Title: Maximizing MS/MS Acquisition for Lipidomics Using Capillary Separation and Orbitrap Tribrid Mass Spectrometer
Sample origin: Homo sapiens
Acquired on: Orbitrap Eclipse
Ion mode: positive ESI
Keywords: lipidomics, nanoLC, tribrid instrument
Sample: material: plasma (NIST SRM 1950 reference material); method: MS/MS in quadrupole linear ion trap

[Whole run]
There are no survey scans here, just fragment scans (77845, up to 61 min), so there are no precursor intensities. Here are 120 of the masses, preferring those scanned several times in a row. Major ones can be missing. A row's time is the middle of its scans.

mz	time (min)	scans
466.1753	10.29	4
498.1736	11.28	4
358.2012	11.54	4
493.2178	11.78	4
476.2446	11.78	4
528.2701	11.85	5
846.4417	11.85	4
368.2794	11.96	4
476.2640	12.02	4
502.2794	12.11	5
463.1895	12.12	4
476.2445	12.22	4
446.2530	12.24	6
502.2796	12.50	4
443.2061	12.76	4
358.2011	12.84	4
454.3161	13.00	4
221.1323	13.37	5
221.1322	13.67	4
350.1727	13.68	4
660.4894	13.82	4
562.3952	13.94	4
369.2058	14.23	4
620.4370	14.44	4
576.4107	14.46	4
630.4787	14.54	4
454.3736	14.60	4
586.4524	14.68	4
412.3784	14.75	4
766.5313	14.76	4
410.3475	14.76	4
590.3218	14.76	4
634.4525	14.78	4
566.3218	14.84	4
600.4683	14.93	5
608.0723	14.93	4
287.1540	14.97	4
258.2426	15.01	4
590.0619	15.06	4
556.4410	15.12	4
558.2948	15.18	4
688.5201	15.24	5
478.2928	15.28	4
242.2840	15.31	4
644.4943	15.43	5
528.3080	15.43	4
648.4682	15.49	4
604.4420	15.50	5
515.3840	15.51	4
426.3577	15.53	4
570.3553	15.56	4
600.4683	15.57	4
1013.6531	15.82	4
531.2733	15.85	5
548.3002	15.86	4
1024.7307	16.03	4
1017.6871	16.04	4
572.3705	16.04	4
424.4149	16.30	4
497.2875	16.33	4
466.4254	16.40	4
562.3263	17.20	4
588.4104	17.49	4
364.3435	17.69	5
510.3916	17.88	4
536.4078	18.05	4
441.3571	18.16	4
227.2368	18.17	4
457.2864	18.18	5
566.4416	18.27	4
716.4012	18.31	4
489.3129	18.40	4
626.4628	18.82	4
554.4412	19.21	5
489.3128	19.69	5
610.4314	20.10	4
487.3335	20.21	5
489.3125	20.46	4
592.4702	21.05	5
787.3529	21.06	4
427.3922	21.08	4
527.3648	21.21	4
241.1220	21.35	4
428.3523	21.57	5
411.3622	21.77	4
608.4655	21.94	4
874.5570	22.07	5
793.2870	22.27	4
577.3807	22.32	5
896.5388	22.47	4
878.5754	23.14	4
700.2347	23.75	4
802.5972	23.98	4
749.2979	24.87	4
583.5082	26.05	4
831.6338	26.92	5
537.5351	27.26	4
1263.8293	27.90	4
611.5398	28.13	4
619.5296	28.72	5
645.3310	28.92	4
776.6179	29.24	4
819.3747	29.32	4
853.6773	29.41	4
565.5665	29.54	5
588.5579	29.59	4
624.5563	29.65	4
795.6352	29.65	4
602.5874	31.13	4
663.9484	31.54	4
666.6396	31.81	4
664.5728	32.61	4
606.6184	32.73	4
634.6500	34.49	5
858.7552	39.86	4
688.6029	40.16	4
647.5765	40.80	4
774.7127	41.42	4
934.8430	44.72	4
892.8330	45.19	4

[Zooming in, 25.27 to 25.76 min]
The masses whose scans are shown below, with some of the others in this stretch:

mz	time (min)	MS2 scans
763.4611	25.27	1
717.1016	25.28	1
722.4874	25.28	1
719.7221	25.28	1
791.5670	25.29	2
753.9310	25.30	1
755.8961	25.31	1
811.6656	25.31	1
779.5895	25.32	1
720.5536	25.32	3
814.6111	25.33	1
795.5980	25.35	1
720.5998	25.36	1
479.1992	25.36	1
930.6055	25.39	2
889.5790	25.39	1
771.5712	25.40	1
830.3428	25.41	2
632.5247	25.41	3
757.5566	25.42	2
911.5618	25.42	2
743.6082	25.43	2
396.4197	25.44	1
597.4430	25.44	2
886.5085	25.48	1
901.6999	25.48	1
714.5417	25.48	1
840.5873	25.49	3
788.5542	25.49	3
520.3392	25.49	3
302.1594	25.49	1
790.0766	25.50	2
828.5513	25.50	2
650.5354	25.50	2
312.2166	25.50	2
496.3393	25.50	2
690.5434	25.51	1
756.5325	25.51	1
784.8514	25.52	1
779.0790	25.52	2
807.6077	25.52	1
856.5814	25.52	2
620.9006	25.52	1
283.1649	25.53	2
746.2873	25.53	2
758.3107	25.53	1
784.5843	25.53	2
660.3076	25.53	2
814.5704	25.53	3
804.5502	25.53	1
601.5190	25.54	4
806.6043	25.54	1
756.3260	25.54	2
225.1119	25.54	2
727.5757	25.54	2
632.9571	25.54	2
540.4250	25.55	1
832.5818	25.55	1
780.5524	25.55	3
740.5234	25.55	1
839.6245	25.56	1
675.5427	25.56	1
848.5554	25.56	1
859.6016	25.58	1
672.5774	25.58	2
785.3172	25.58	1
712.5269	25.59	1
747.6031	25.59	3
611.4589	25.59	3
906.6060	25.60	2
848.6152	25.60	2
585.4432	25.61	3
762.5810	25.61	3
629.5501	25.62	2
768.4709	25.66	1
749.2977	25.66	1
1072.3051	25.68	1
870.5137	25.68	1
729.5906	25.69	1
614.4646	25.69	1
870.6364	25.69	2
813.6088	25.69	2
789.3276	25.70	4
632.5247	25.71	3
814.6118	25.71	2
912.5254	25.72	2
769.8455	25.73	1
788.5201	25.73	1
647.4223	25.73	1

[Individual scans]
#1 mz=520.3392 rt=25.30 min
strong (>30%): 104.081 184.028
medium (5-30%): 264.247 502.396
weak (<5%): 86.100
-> Ion formula C26H51NO7P+; adduct and structure open. Likely class: Glycerophospholipids. This scan alone may not settle the call.

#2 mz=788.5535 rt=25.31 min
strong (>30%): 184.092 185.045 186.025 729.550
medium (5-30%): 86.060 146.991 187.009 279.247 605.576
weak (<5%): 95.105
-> Ion formula probably C44H80NNaO7P+. This scan alone may not settle the call.

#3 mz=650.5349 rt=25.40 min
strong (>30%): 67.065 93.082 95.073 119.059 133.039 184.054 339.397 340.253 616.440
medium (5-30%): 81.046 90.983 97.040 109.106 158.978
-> Ion formula probably C39H72NO6+. Another ion of the same compound would help confirm this. Some main peaks are unassigned, so the spectrum may be mixed.

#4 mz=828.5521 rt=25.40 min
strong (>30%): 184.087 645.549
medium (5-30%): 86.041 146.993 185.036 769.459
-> Likely the lipid PC 38:6 (C46H80NO8P, [M+Na]+). Another ion of the same compound would help confirm this.

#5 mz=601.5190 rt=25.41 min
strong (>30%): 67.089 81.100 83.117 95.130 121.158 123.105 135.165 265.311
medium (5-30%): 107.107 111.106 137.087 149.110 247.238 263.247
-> Ion formula C39H69O4+; adduct and structure open. This scan alone may not settle the call. Some main peaks are unassigned, so the spectrum may be mixed.

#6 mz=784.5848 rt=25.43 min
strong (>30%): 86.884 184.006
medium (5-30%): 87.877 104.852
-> Ion formula probably C44H83NO8P+.

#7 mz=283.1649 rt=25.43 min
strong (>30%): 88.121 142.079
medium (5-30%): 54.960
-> Ion formula probably C14H23N2O4+. This scan alone may not settle the call.

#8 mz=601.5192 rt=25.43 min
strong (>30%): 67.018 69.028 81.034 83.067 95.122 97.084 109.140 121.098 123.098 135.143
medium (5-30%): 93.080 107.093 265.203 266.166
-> Ion formula probably C39H69O4+. Some main peaks are unassigned, so the spectrum may be mixed.

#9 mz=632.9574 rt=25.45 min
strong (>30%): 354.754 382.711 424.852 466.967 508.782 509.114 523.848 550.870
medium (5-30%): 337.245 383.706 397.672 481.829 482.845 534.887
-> Reads as inorganic or metal-containing ion.

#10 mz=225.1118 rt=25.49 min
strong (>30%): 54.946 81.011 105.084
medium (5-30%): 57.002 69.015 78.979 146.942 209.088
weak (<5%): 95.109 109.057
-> Ion formula C12H17O4+; adduct and structure open. This scan alone may not settle the call.

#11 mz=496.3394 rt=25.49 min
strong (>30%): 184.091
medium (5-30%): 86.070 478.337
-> Ion formula probably C24H51NO7P+. This scan alone may not settle the call. Some main peaks are unassigned, so the spectrum may be mixed.

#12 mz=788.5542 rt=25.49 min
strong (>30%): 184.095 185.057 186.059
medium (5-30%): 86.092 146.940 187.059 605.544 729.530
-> Ion formula probably C44H80NNaO7P+. This scan alone may not settle the call.

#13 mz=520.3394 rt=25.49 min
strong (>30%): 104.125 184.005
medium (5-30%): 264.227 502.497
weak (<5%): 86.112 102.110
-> Ion formula C26H51NO7P+; adduct and structure open. This scan alone may not settle the call. Some main peaks are unassigned, so the spectrum may be mixed.

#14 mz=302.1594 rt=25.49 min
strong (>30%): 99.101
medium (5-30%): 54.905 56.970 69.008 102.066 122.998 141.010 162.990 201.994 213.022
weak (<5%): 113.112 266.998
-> Ion formula C14H24NO6+; adduct and structure open. This scan alone may not settle the call.

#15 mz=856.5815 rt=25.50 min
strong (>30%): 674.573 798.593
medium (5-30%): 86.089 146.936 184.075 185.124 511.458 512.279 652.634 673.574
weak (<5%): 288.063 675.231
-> Tentatively the lipid PC 40:6 (C48H84NO8P, [M+Na]+). This scan alone may not settle the call.

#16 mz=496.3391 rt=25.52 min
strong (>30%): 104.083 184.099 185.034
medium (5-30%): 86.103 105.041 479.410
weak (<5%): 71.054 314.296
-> Ion formula probably C24H51NO7P+. This scan alone may not settle the call. Some main peaks are unassigned, so the spectrum may be mixed.

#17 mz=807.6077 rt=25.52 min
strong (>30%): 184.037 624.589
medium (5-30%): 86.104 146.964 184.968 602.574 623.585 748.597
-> Ion formula probably C47H85NO7P+. The selected precursor is its M+1 isotope peak.

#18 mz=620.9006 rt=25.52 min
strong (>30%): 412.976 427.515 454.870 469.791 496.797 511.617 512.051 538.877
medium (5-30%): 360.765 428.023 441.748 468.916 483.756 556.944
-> Reads as inorganic or metal-containing ion.

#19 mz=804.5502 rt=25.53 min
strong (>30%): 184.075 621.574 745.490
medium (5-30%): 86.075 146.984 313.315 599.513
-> Ion formula probably C46H79NO8P+. This scan alone may not settle the call.

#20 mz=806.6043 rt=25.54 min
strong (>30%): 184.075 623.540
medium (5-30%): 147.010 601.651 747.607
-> Ion formula probably C47H85NO7P+.

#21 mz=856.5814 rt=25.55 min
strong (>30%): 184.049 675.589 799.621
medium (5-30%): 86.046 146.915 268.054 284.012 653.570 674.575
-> Tentatively the lipid PC 40:6 (C48H84NO8P, [M+Na]+). This scan alone may not settle the call.

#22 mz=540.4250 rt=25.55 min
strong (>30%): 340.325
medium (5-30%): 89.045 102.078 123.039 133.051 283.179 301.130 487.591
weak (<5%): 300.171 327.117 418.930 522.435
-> Ion formula probably C31H58NO6+. Some main peaks are unassigned, so the spectrum may be mixed.

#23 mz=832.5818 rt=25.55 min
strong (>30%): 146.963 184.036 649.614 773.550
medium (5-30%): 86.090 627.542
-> Ion C46H84NNaO8P+, likely [M+Na]+ of C46H84NO8P; structure open. Likely class: Glycerophospholipids. This scan alone may not settle the call.

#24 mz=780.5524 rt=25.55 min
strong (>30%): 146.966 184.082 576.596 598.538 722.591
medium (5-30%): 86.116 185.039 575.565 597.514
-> Ion formula probably C42H80NNaO8P+. Another ion of the same compound would help confirm this.

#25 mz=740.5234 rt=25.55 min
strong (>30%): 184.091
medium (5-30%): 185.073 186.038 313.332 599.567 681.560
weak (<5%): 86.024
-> Ion formula C41H75NO8P+; adduct and structure open. This scan alone may not settle the call. Some main peaks are unassigned, so the spectrum may be mixed.

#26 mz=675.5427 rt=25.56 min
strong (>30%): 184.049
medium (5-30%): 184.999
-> Ion formula probably C37H76N2O6P+.

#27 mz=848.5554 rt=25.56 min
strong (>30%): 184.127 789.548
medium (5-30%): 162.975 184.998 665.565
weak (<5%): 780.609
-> Ion formula probably C46H84KNO8P+. Another ion of the same compound would help confirm this. Some main peaks are unassigned, so the spectrum may be mixed.

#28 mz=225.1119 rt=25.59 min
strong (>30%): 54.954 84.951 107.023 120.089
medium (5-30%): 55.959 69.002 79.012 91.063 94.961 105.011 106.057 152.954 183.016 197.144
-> Ion formula C12H17O4+; adduct and structure open. This scan alone may not settle the call. Some main peaks are unassigned, so the spectrum may be mixed.

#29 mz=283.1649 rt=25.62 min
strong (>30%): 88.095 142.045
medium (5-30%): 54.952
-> Ion formula probably C14H23N2O4+. This scan alone may not settle the call. Some main peaks are unassigned, so the spectrum may be mixed.

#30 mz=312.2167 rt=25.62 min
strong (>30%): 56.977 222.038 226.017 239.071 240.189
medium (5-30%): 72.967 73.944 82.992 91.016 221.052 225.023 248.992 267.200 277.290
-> Ion formula probably C17H30NO4+. Some main peaks are unassigned, so the spectrum may be mixed.

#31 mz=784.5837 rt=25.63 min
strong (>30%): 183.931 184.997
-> Ion formula probably C44H83NO8P+. This scan alone may not settle the call. Some main peaks are unassigned, so the spectrum may be mixed.

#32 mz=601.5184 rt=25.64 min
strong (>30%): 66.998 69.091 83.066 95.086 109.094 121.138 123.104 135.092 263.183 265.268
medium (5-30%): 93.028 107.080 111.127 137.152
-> Ion formula probably C39H69O4+.

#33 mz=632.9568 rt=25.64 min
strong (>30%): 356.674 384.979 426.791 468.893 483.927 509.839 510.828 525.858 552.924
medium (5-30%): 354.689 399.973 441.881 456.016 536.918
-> Reads as inorganic or metal-containing ion.

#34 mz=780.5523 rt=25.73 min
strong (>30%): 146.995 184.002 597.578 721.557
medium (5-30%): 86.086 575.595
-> Ion C42H80NNaO8P+, likely [M+Na]+ of C42H80NO8P; structure open. Likely class: Glycerophospholipids. This scan alone may not settle the call.

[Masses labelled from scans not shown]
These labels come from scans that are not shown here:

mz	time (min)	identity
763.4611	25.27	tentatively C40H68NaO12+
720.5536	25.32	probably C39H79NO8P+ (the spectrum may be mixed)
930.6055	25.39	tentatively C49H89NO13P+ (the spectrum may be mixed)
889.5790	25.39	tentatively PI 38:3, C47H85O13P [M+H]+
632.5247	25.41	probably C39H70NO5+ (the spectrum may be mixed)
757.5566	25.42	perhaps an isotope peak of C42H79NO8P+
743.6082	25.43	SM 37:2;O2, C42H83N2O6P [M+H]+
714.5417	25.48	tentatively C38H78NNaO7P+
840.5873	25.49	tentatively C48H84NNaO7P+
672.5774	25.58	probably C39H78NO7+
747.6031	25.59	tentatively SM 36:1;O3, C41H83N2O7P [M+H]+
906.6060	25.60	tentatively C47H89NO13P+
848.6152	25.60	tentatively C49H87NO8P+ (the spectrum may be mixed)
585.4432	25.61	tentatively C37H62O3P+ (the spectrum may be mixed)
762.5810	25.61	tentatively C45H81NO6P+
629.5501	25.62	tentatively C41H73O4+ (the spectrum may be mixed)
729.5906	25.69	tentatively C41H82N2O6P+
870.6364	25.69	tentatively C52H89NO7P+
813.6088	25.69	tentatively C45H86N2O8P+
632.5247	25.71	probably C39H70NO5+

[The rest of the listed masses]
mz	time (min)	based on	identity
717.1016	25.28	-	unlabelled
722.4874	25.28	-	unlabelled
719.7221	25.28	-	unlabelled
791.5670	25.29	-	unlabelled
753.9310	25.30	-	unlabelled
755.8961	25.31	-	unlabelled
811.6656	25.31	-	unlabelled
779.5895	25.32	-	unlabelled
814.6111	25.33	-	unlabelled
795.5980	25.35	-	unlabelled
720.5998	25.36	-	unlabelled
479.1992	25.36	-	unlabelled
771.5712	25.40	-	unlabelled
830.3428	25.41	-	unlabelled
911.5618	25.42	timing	probably [M+Na]+ of the molecule that gives 889.5790 (tentatively PI 38:3)
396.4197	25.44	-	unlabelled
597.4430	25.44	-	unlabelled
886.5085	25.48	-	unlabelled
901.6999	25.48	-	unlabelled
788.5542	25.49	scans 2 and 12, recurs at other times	tentatively C44H80NNaO7P+ (perhaps background, or a peak's tail)
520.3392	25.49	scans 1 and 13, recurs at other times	probably C26H51NO7P+ (perhaps background, or a peak's tail)
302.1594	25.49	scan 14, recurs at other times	probably C14H24NO6+ (perhaps background, or a peak's tail)
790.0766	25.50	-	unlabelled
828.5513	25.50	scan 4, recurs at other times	likely PC 38:6, C46H80NO8P [M+Na]+ (perhaps background, or a peak's tail)
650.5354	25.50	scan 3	tentatively C39H72NO6+ (the spectrum may be mixed)
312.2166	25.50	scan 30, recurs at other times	tentatively C17H30NO4+ (the spectrum may be mixed) (perhaps background, or a peak's tail)
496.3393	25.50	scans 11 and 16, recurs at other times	tentatively C24H51NO7P+ (the spectrum may be mixed) (perhaps background, or a peak's tail)
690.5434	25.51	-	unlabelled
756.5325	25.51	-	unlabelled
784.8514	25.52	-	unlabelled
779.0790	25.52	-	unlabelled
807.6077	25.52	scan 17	perhaps an isotope peak of C47H85NO7P+
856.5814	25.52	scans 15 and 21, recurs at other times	tentatively PC 40:6, C48H84NO8P [M+Na]+ (perhaps background, or a peak's tail)
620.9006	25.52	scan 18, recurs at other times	probably an inorganic or metal-containing ion (perhaps background, or a peak's tail)
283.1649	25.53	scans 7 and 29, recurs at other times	tentatively C14H23N2O4+ (perhaps background, or a peak's tail)
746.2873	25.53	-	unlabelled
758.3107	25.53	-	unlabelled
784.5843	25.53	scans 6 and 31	tentatively C44H83NO8P+
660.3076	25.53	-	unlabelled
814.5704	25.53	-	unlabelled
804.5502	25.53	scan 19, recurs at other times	tentatively C46H79NO8P+ (perhaps background, or a peak's tail)
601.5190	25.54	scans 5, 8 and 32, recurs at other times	probably C39H69O4+ (the spectrum may be mixed) (perhaps background, or a peak's tail)
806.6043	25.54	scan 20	tentatively C47H85NO7P+
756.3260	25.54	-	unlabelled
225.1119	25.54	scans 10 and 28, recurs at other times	probably C12H17O4+ (perhaps background, or a peak's tail)
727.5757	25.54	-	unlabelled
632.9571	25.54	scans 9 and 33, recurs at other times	probably an inorganic or metal-containing ion (perhaps background, or a peak's tail)
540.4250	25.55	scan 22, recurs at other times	tentatively C31H58NO6+ (the spectrum may be mixed) (perhaps background, or a peak's tail)
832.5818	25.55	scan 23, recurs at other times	probably C46H84NO8P [M+Na]+ (perhaps background, or a peak's tail)
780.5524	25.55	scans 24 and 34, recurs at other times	probably C42H80NO8P [M+Na]+ (perhaps background, or a peak's tail)
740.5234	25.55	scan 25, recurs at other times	probably C41H75NO8P+ (the spectrum may be mixed) (perhaps background, or a peak's tail)
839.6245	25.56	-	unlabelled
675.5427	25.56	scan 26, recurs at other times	tentatively C37H76N2O6P+ (perhaps background, or a peak's tail)
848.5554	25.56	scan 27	tentatively C46H84KNO8P+ (the spectrum may be mixed)
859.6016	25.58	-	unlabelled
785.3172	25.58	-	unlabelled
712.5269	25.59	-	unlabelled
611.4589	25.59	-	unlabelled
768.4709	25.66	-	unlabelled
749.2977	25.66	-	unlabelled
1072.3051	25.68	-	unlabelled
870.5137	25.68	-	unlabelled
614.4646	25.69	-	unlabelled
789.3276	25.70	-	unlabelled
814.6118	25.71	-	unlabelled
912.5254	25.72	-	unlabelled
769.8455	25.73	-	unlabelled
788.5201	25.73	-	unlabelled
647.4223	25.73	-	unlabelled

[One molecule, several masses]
- At 25.39 min, 2 masses probably come from one molecule, tentatively PI 38:3 (C47H85O13P): 889.5790 [M+H]+ and 911.5618 [M+Na]+.